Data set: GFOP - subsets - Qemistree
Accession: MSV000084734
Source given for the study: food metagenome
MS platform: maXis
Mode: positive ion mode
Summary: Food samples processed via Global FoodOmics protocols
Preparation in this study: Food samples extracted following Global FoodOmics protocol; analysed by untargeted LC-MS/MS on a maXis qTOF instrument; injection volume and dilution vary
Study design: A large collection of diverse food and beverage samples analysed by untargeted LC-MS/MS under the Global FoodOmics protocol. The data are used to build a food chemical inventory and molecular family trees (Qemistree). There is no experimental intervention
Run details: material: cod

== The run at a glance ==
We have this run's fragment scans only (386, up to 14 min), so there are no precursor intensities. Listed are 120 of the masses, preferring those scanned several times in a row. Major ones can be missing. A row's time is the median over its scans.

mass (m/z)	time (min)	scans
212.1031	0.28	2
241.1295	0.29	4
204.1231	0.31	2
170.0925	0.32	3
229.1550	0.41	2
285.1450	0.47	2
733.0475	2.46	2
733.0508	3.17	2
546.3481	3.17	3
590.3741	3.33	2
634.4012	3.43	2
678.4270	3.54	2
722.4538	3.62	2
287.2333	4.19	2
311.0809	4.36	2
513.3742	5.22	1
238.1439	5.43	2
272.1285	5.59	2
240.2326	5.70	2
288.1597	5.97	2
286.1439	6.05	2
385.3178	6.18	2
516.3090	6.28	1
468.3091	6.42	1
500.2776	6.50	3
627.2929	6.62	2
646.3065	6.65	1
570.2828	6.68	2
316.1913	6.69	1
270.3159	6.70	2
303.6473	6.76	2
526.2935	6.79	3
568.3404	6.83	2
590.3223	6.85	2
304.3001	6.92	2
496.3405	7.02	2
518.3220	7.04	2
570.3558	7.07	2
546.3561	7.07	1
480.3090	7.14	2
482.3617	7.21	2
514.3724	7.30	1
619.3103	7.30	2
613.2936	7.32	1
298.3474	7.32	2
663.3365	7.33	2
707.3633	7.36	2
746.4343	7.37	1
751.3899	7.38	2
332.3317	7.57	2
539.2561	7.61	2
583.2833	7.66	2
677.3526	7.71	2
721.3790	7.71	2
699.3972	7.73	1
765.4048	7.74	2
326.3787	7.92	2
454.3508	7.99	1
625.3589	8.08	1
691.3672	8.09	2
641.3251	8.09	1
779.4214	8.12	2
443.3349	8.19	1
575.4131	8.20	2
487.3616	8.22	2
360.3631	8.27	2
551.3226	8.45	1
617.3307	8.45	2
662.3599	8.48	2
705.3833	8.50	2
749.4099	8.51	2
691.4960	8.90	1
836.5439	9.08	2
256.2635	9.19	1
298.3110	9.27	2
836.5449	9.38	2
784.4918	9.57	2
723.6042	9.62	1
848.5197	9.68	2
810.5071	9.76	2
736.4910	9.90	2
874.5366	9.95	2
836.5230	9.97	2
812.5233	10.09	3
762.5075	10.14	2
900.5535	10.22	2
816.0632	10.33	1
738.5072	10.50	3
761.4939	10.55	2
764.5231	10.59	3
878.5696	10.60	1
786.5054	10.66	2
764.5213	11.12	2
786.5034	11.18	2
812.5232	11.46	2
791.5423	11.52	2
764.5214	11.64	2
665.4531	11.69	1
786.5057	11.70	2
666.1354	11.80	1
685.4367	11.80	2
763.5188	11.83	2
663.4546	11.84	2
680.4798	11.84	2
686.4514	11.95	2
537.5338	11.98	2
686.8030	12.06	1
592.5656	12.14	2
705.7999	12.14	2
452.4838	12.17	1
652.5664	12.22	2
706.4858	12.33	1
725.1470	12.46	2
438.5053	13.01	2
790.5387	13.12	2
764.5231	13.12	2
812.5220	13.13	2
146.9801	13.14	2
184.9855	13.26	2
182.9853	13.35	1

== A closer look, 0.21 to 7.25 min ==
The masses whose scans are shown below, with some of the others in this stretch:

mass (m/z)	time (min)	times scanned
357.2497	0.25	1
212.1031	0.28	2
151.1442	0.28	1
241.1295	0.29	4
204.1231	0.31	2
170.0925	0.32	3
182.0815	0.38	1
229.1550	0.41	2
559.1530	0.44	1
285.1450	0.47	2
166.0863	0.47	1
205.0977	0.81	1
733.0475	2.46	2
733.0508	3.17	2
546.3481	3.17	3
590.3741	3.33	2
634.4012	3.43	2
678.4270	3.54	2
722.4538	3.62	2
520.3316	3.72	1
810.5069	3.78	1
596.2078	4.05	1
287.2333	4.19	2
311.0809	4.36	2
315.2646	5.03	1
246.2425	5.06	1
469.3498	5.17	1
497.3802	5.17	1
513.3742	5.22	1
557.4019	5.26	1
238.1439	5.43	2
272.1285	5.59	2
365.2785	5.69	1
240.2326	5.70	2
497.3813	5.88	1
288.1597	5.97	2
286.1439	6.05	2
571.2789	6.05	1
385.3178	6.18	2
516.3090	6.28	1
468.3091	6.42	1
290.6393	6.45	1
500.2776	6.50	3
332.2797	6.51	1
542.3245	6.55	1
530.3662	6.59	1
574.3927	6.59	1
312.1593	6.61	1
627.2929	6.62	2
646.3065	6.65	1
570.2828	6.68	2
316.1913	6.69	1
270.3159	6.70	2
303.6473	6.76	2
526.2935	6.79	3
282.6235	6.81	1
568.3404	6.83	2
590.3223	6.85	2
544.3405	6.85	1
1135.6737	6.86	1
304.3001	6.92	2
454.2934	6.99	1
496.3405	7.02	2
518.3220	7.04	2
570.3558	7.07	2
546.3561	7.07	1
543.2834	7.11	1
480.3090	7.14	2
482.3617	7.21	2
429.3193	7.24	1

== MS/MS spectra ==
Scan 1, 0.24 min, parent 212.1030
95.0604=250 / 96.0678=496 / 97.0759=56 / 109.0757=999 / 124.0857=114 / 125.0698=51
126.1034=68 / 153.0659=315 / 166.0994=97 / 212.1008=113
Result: Likely N-Acetyl-3-methylhistidine, CC(=O)NC(Cc1cncn1C)C(=O)O (C9H13N3O3, [M+H]+). Class: Carboxylic acids and derivatives.
Possible structures for C9H13N3O3 [M+H]+ (probability):
- N-Acetyl-3-methylhistidine, CC(=O)NC(Cc1cncn1C)C(=O)O 0.78
- N-Acetyl-1-methyl-histidine, CC(=O)NC(Cc1cn(C)cn1)C(=O)O 0.03
- other 0.19
Fragment ions:
- m/z 212.1008 precursor
- m/z 153.0659 C7H9N2O2+ (piece *C(Cc1cncn1C)C(=O)O)
- m/z 126.1034 C6H12N3+ (loss of C3H2O3)
- m/z 109.0757 C6H9N2+
- m/z 97.0759 C5H9N2+ (piece *Cc1cncn1C)
- m/z 95.0604 C5H7N2+ (piece *Cc1cncn1C)

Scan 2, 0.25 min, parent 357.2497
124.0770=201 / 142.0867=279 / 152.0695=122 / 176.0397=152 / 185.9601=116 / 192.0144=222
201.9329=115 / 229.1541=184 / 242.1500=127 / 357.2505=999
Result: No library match. Formula: undetermined. Small ions: 142.0867 C7H12NO2+.

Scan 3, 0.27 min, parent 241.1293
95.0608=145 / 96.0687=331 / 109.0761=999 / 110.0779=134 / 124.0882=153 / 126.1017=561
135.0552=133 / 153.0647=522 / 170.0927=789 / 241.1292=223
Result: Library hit: Anserine; C10H16N4O3; [M+H]+; c1ncn(C)c1CC(NC(=O)CCN)C(=O)O.
Fragment ions:
- m/z 241.1292 precursor
- m/z 170.0927 C7H12N3O2+ (piece *NC(Cc1cncn1C)C(=O)O)
- m/z 135.0552 C7H7N2O+
- m/z 126.1017 C6H12N3+
- m/z 109.0761 C6H9N2+
- m/z 95.0608 C5H7N2+ (piece *Cc1cncn1C)

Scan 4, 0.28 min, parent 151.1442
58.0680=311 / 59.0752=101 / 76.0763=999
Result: Tentative composition C6H19N2O2+. The call may need more than this one scan.
Fragment ions:
- m/z 76.0763 C3H10NO+ (loss of C3H9NO)

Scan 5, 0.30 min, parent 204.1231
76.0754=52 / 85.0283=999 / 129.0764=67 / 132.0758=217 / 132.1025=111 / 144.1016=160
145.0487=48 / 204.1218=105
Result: The ion is C9H18NO4+.
Possible structures (probability):
- Acetylcarnitine, CC(=O)OC(CC(=O)O)C[N+](C)(C)C as [M]+ 0.26
- 4-acetyloxy-4-oxo-1-(trimethylazaniumyl)butan-2-olate, CC(=O)OC(=O)CC([O-])C[N+](C)(C)C as [M+H]+ 0.03
- other 0.71
Fragment ions:
- m/z 204.1218 precursor
- m/z 145.0487 C6H9O4+ (loss of C3H9N)
- m/z 144.1016 C7H14NO2+ (loss of C2H4O2)
- m/z 132.1025 C6H14NO2+ (loss of C3H4O2)
- m/z 85.0283 C4H5O2+
- m/z 76.0754 C3H10NO+

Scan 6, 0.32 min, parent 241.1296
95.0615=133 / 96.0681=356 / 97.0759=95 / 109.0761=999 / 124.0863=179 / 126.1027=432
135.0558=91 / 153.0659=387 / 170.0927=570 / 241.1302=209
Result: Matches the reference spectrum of Anserine. Formula C10H16N4O3, ion [M+H]+, structure Cn1cncc1CC(NC(=O)CCN)C(=O)O. Isomers are not excluded.
Fragment ions:
- m/z 241.1302 precursor
- m/z 170.0927 C7H12N3O2+ (piece *NC(Cc1cncn1C)C(=O)O)
- m/z 153.0659 C7H9N2O2+ (piece *C(Cc1cncn1C)C(=O)O)
- m/z 135.0558 C7H7N2O+
- m/z 126.1027 C6H12N3+
- m/z 124.0863 C6H10N3+
- m/z 109.0761 C6H9N2+
- m/z 97.0759 C5H9N2+ (piece *Cc1cncn1C)

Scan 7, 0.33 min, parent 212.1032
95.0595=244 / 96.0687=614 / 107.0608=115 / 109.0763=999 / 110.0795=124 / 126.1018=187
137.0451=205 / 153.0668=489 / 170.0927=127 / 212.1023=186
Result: Likely N-Acetyl-3-methylhistidine, CC(=O)NC(Cc1cncn1C)C(=O)O (C9H13N3O3, [M+H]+). Class: Carboxylic acids and derivatives. This scan alone may not settle the call.
Possible structures for C9H13N3O3 [M+H]+ (probability):
- N-Acetyl-3-methylhistidine, CC(=O)NC(Cc1cncn1C)C(=O)O 0.73
- N-Acetyl-1-methyl-histidine, CC(=O)NC(Cc1cn(C)cn1)C(=O)O 0.03
- other 0.24
Fragment ions:
- m/z 212.1023 precursor
- m/z 170.0927 C7H12N3O2+ (loss of C2H2O)
- m/z 153.0668 C7H9N2O2+ (piece *C(Cc1cncn1C)C(=O)O)
- m/z 126.1018 C6H12N3+ (loss of C3H2O3)
- m/z 109.0763 C6H9N2+
- m/z 107.0608 C6H7N2+
- m/z 95.0595 C5H7N2+ (piece *Cc1cncn1C)

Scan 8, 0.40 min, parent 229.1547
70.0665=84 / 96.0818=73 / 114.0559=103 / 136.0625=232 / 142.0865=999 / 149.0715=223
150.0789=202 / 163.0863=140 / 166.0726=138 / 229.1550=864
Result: Likely formula C11H20N2O3 ([M+H]+, ion C11H21N2O3+).
Fragment ions:
- m/z 229.1550 precursor
- m/z 163.0863 C9H11N2O+
- m/z 150.0789 C8H10N2O+•
- m/z 149.0715 C8H9N2O+
- m/z 142.0865 C7H12NO2+ (loss of C4H9NO)
- m/z 114.0559 C5H8NO2+
- m/z 96.0818 C6H10N+

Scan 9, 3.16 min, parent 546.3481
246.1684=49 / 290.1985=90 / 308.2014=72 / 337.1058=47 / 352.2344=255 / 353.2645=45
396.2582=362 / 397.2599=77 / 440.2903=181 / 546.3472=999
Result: Likely formula C24H51NO12 ([M+H]+, ion C24H52NO12+). This scan alone may not settle the call.
Fragment ions:
- m/z 546.3472 precursor
- m/z 396.2582 C18H38NO8+
- m/z 352.2344 C16H34NO7+

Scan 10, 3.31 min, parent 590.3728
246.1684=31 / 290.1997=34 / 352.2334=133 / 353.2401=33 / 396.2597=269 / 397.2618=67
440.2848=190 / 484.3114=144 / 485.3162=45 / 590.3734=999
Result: Tentative composition C26H56NO13+.
Possible structures for C26H55NO13 [M+H]+ (probability):
- OCCOCCOCCOCCOCCOCCNCCOCCOCCOCCOCCOCCOCCO 0.15
- OCCOCCOCCOCCOCCN(CCOCCOCCOCCO)CCOCCOCCOCCO (in silico) 0.09
- other 0.76
Fragment ions:
- m/z 590.3734 precursor
- m/z 484.3114 C22H46NO10+
- m/z 440.2848 C20H42NO9+
- m/z 396.2597 C18H38NO8+
- m/z 352.2334 C16H34NO7+

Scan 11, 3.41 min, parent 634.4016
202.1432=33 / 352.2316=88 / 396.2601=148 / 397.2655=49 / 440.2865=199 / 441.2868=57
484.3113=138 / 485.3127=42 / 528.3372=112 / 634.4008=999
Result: Tentative composition C28H60NO14+.
Fragment ions:
- m/z 634.4008 precursor
- m/z 528.3372 C24H50NO11+
- m/z 484.3113 C22H46NO10+
- m/z 440.2865 C20H42NO9+
- m/z 396.2601 C18H38NO8+
- m/z 202.1432 C10H20NO3+

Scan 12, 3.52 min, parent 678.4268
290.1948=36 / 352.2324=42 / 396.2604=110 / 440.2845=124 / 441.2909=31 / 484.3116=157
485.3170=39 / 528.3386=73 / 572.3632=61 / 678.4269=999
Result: Tentative composition C30H64NO15+.
Possible structures for C30H63NO15 [M+H]+ (probability):
- OCCOCCOCCOCCOCCN(CCOCCOCCOCCOCCO)CCOCCOCCOCCOCCO (in silico) 0.09
- OCCOCCOCCOCCOCCOCCOCCNCCOCCOCCOCCOCCOCCOCCOCCO 0.04
- other 0.87
Fragment ions:
- m/z 678.4269 precursor
- m/z 572.3632 C26H54NO12+
- m/z 528.3386 C24H50NO11+
- m/z 484.3116 C22H46NO10+
- m/z 440.2845 C20H42NO9+
- m/z 396.2604 C18H38NO8+
- m/z 352.2324 C16H34NO7+

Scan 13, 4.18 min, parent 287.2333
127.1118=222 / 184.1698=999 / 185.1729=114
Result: Likely carboxymethyl-dimethyl-[3-(octanoylamino)propyl]azanium, CCCCCCCC(=O)NCCC[N+](C)(C)CC(=O)[O-] (C15H30N2O3, [M+H]+).
Possible structures for C15H30N2O3 [M+H]+ (probability):
- carboxymethyl-dimethyl-[3-(octanoylamino)propyl]azanium, CCCCCCCC(=O)NCCC[N+](C)(C)CC(=O)[O-] 0.82
- other 0.18
Fragment ions:
- m/z 184.1698 C11H22NO+ (piece *CCCNC(=O)CCCCCCC)
- m/z 127.1118 C8H15O+ (piece *C(=O)CCCCCCC)

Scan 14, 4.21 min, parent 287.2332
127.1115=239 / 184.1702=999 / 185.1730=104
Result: Likely carboxymethyl-dimethyl-[3-(octanoylamino)propyl]azanium, CCCCCCCC(=O)NCCC[N+](C)(C)CC(=O)[O-] (C15H30N2O3, [M+H]+).
Possible structures for C15H30N2O3 [M+H]+ (probability):
- carboxymethyl-dimethyl-[3-(octanoylamino)propyl]azanium, CCCCCCCC(=O)NCCC[N+](C)(C)CC(=O)[O-] 0.82
- other 0.18
Fragment ions:
- m/z 184.1702 C11H22NO+ (piece *CCCNC(=O)CCCCCCC)
- m/z 127.1115 C8H15O+ (piece *C(=O)CCCCCCC)

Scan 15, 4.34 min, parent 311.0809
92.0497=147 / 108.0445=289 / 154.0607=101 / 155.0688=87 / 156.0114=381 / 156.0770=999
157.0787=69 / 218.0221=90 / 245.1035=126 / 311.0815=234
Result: Likely Sulfadimethoxine, COc1cc(NS(=O)(=O)c2ccc(N)cc2)nc(OC)n1 (C12H14N4O4S, [M+H]+). Class: Benzene and substituted derivatives.
Possible structures for C12H14N4O4S [M+H]+ (probability):
- Sulfadimethoxine, COc1cc(NS(=O)(=O)c2ccc(N)cc2)nc(OC)n1 0.79
- sulphamoprine, COc1cc(OC)nc(NS(=O)(=O)c2ccc(N)cc2)n1 0.09
- Sulfadoxine, COc1ncnc(NS(=O)(=O)c2ccc(N)cc2)c1OC 0.05
- other 0.07
Fragment ions:
- m/z 311.0815 precursor
- m/z 245.1035 C12H13N4O2+ (loss of H2O2S)
- m/z 156.0770 C6H10N3O2+ (piece *Nc1cc(OC)nc(OC)n1)
- m/z 156.0114 C6H6NO2S+ (piece *S(=O)(=O)c1ccc(N)cc1)
- m/z 154.0607 C6H8N3O2+ (piece *Nc1cc(OC)nc(OC)n1)
- m/z 108.0445 C6H6NO+
- m/z 92.0497 C6H6N+ (piece *c1ccc(N)cc1)

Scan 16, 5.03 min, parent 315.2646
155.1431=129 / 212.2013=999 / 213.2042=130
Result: [M+H]+ of C17H34N2O3; best candidate, uncertain: 2-[3-(decanoylamino)propyl-dimethylazaniumyl]acetate, CCCCCCCCCC(=O)NCCC[N+](C)(C)CC(=O)[O-].
Possible structures for C17H34N2O3 [M+H]+ (probability):
- 2-[3-(decanoylamino)propyl-dimethylazaniumyl]acetate, CCCCCCCCCC(=O)NCCC[N+](C)(C)CC(=O)[O-] 0.54
- other 0.46
Fragment ions:
- m/z 212.2013 C13H26NO+
- m/z 155.1431 C10H19O+

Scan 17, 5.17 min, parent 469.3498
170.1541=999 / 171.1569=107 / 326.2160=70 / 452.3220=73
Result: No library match. Formula: undetermined. Small ions: 170.1541 C10H20NO+.

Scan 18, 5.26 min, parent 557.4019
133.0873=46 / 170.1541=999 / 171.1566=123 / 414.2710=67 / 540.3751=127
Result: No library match. Formula candidates: C26H57N2O10+ 0.11. Losses from the precursor: NH3 to 540.3751. Small ions: 170.1541 C10H20NO+.

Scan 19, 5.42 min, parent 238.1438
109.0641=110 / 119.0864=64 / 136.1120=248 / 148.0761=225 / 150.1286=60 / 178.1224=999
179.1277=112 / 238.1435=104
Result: Likely formula C13H19NO3 ([M+H]+, ion C13H20NO3+).
Fragment ions:
- m/z 238.1435 precursor
- m/z 178.1224 C11H16NO+ (loss of C2H4O2)
- m/z 150.1286 C10H16N+ (loss of C3H4O3)
- m/z 148.0761 C9H10NO+ (loss of C4H10O2)
- m/z 136.1120 C9H14N+
- m/z 119.0864 C9H11+
- m/z 109.0641 C7H9O+

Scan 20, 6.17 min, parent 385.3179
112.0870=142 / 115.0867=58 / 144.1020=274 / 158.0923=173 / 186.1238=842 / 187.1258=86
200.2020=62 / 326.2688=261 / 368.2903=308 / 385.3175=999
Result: [M+H]+ of C20H40N4O3; probably Ethyl lauroyl arginate, CCCCCCCCCCCC(=O)NC(CCCN=C(N)N)C(=O)OCC or a near isomer. Class: Carboxylic acids and derivatives.
Fragment ions:
- m/z 385.3175 precursor
- m/z 368.2903 C20H38N3O3+ (loss of NH3)
- m/z 326.2688 C19H36NO3+ (loss of CH5N3)
- m/z 200.2020 C12H26NO+
- m/z 186.1238 C8H16N3O2+
- m/z 158.0923 C6H12N3O2+
- m/z 144.1020 C7H14NO2+
- m/z 115.0867 C5H11N2O+
- m/z 112.0870 C5H10N3+

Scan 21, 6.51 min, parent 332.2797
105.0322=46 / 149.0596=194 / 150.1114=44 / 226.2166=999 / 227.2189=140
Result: [M+H]+ of C18H37NO4; probably N-[2-[2-(2-hydroxyethoxy)ethoxy]ethyl]dodecanamide, CCCCCCCCCCCC(=O)NCCOCCOCCO or a near isomer.
Fragment ions:
- m/z 226.2166 C14H28NO+

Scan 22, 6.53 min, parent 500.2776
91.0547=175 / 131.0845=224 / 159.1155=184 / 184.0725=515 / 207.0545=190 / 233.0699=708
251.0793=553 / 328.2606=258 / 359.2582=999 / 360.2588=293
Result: The ion is C25H43NO7P+.

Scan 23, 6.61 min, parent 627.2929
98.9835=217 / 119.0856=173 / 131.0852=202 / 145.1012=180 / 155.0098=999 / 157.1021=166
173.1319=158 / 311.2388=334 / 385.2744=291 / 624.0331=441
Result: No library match. Formula: undetermined. Small ions: 145.1012 C11H13+, 131.0852 C10H11+, 119.0856 C9H11+.

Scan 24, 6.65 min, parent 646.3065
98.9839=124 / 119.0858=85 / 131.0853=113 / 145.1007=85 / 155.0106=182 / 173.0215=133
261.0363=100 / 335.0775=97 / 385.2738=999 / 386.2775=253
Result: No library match. Formula: undetermined. Small ions: 145.1007 C11H13+, 131.0853 C10H11+, 119.0858 C9H11+.

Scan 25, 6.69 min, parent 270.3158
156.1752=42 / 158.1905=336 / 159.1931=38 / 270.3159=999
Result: Likely Dimethyldioctylammonium, CCCCCCCC[N+](C)(C)CCCCCCCC (C18H40N, [M]+). Class: Organonitrogen compounds.
Possible structures for C18H40N [M]+ (probability):
- Dimethyldioctylammonium, CCCCCCCC[N+](C)(C)CCCCCCCC 0.83
- other 0.17
Fragment ions:
- m/z 270.3159 precursor
- m/z 158.1905 C10H24N+
- m/z 156.1752 C10H22N+

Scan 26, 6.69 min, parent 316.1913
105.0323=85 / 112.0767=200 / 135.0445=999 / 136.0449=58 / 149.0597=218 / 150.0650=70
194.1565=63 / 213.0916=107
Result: Likely piperettine, O=C(CCCCC=Cc1ccc2c(c1)OCO2)N1CCCCC1 (C19H25NO3, [M+H]+).
Possible structures for C19H25NO3 [M+H]+ (probability):
- piperettine, O=C(CCCCC=Cc1ccc2c(c1)OCO2)N1CCCCC1 0.78
- other 0.22
Fragment ions:
- m/z 213.0916 C14H13O2+
- m/z 149.0597 C9H9O2+ (piece *C=Cc1ccc2c(c1)OCO2)
- m/z 135.0445 C8H7O2+
- m/z 112.0767 C6H10NO+ (piece *C(=O)N1CCCCC1)

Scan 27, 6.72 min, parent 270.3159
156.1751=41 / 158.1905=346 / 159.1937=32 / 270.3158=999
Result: Likely Dimethyldioctylammonium, CCCCCCCC[N+](C)(C)CCCCCCCC (C18H40N, [M]+). Class: Organonitrogen compounds.
Possible structures for C18H40N [M]+ (probability):
- Dimethyldioctylammonium, CCCCCCCC[N+](C)(C)CCCCCCCC 0.83
- other 0.17
Fragment ions:
- m/z 270.3158 precursor
- m/z 158.1905 C10H24N+
- m/z 156.1751 C10H22N+

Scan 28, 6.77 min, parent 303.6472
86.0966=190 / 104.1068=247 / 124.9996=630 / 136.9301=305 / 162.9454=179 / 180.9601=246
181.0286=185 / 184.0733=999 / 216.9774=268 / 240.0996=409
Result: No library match. Formula: undetermined. Small ions: 86.0966 C5H12N+.

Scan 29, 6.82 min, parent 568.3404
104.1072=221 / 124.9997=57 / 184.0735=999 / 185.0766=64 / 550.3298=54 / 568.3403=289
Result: [M+H]+ of LPC 22:6, C30H50NO7P (rule-based lipid annotation).
Fragment ions:
- m/z 568.3403 precursor
- m/z 550.3298 C30H49NO6P+ (loss of H2O)
- m/z 184.0735 C5H15NO4P+
- m/z 124.9997 C2H6O4P+
- m/z 104.1072 C5H14NO+

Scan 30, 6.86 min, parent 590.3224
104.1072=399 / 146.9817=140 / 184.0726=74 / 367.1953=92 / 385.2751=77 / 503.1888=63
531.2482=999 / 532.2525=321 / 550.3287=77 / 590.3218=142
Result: Elutes with scan 29, and the two masses fit one molecule, C30H50NO7P, as [M+H]+ there and [M+Na]+ here. A weak lead: LPC 22:6, C30H50NO7P, [M+Na]+.
Fragment ions:
- m/z 531.2482 C27H41NaO7P+ (loss of C3H9N)
- m/z 385.2751 C25H37O3+
- m/z 146.9817 C2H5NaO4P+
- m/z 104.1072 C5H14NO+

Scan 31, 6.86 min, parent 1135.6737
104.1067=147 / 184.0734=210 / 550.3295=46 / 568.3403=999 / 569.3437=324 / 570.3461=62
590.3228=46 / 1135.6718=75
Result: Elutes with scan 29, and the two masses fit one molecule, C30H50NO7P, as [M+H]+ there and [2M+H]+ here. That would make the ion C60H101N2O14P2+.

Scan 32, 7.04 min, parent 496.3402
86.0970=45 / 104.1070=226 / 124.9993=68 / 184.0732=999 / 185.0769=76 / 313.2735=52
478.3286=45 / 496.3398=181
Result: Fragments are those of a lysophosphatidylcholine. Mass fits LPC 16:0, C24H50NO7P, as [M+H]+.
Fragment ions:
- m/z 496.3398 precursor
- m/z 478.3286 C24H49NO6P+ (loss of H2O)
- m/z 313.2735 C19H37O3+
- m/z 184.0732 C5H15NO4P+
- m/z 124.9993 C2H6O4P+
- m/z 104.1070 C5H14NO+
- m/z 86.0970 C5H12N+

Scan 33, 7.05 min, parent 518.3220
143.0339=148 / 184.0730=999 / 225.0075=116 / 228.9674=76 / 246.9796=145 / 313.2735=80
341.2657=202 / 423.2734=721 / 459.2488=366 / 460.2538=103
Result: Comes out with scan 32, and together they fit one molecule, C24H50NO7P, as [M+H]+ there and [M+Na]+ here. The ion is then C24H50NNaO7P+.
Fragment ions:
- m/z 459.2488 C21H41NaO7P+ (loss of C3H9N)
- m/z 341.2657 C18H38NaO4+
- m/z 313.2735 C19H37O3+
- m/z 143.0339 C6H7O4+

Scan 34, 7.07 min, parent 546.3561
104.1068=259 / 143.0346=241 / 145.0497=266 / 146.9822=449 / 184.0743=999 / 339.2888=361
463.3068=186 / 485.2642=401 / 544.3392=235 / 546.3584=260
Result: Likely formula C28H52NO7P ([M+H]+, ion C28H53NO7P+).
Fragment ions:
- m/z 546.3584 precursor
- m/z 339.2888 C21H39O3+
- m/z 184.0743 C5H15NO4P+
- m/z 145.0497 C6H9O4+
- m/z 143.0346 C6H7O4+
- m/z 104.1068 C5H14NO+

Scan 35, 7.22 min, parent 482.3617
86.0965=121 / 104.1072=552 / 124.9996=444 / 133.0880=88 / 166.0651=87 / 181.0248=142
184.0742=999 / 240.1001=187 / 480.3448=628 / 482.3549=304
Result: Likely the lipid LPC O-16:0 (C24H52NO6P, [M+H]+).
Fragment ions:
- m/z 240.1001 C8H19NO5P+
- m/z 184.0742 C5H15NO4P+
- m/z 124.9996 C2H6O4P+
- m/z 104.1072 C5H14NO+
- m/z 86.0965 C5H12N+

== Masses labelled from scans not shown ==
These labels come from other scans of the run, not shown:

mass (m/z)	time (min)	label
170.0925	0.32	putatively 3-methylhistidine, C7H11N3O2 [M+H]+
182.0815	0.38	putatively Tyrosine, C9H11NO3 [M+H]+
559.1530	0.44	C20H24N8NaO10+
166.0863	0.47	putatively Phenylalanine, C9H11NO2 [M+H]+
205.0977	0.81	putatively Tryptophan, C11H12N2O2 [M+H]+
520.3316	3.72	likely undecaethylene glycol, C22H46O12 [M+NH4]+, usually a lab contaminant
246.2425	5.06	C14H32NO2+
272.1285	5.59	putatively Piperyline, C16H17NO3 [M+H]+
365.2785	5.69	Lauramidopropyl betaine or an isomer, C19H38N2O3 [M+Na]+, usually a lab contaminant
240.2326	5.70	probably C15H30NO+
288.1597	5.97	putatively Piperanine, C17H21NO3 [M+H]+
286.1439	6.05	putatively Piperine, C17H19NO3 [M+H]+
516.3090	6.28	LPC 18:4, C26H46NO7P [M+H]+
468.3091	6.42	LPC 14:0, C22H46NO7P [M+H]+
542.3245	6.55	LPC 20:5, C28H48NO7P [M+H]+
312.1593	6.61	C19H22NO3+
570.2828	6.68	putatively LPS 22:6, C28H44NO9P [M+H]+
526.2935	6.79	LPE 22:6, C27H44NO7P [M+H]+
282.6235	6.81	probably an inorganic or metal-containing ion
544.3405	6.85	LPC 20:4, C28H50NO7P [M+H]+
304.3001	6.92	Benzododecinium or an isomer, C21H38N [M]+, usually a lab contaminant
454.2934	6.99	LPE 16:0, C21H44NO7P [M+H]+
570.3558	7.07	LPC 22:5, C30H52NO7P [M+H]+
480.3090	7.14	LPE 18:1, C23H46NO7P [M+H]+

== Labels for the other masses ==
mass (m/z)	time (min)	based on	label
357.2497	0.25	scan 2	unassigned
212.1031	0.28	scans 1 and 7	likely N-Acetyl-3-methylhistidine, C9H13N3O3 [M+H]+
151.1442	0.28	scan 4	tentatively C6H19N2O2+
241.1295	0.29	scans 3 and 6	putatively Anserine, C10H16N4O3 [M+H]+
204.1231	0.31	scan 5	C9H18NO4+
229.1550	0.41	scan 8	probably C11H20N2O3 [M+H]+
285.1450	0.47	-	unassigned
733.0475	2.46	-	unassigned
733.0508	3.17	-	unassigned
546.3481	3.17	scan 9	probably C24H51NO12 [M+H]+, in a PEG-type series, so probably a contaminant
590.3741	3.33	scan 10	tentatively C26H56NO13+, in a PEG-type series, so probably a contaminant
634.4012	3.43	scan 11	tentatively C28H60NO14+, in a PEG-type series, so probably a contaminant
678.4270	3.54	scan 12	tentatively C30H64NO15+, in a PEG-type series, so probably a contaminant
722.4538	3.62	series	likely an ethoxylated polymer, one of a series 44.026 Da apart in neutral mass
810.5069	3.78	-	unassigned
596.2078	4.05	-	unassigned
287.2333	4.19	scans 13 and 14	likely carboxymethyl-dimethyl-[3-(octanoylamino)propyl]azanium, C15H30N2O3 [M+H]+, usually a lab contaminant
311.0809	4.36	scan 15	likely Sulfadimethoxine, C12H14N4O4S [M+H]+, often an added standard
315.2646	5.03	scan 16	tentatively 2-[3-(decanoylamino)propyl-dimethylazaniumyl]acetate, C17H34N2O3 [M+H]+, usually a lab contaminant
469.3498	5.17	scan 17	unassigned
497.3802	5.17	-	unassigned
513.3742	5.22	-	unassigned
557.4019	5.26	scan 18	unassigned
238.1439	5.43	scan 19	probably C13H19NO3 [M+H]+
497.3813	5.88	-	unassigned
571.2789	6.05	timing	probably [2M+H]+ of the molecule that gives 286.1439 (putatively Piperine)
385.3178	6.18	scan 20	likely Ethyl lauroyl arginate or an isomer, C20H40N4O3 [M+H]+
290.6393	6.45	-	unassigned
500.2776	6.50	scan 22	probably C25H43NO7P+
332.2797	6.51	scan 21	likely N-[2-[2-(2-hydroxyethoxy)ethoxy]ethyl]dodecanamide or an isomer, C18H37NO4 [M+H]+, usually a lab contaminant
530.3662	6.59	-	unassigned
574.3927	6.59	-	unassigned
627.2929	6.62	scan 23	unassigned
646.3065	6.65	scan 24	unassigned
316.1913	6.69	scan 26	likely piperettine, C19H25NO3 [M+H]+
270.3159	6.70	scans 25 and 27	likely Dimethyldioctylammonium, C18H40N [M]+, usually a lab contaminant
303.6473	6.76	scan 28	unassigned
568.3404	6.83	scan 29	LPC 22:6, C30H50NO7P [M+H]+
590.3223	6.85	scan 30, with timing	probably [M+Na]+ of the molecule that gives 568.3404 (LPC 22:6)
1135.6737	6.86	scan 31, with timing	probably [2M+H]+ of the molecule that gives 568.3404 (LPC 22:6)
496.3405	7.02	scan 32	LPC 16:0, C24H50NO7P [M+H]+
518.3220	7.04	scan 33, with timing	probably [M+Na]+ of the molecule that gives 496.3405 (LPC 16:0)
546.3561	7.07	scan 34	probably C28H52NO7P [M+H]+
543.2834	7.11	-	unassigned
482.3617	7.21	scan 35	likely LPC O-16:0, C24H52NO6P [M+H]+
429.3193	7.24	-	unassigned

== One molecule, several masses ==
- At 6.05 min, 2 masses probably come from one molecule, putatively Piperine (C17H19NO3): 286.1439 [M+H]+ and 571.2789 [2M+H]+.
- At 6.83 min, 3 masses probably come from one molecule, LPC 22:6 (C30H50NO7P): 568.3404 [M+H]+, 590.3223 [M+Na]+ and 1135.6737 [2M+H]+.
- At 7.02 min, 2 masses probably come from one molecule, LPC 16:0 (C24H50NO7P): 496.3405 [M+H]+ and 518.3220 [M+Na]+.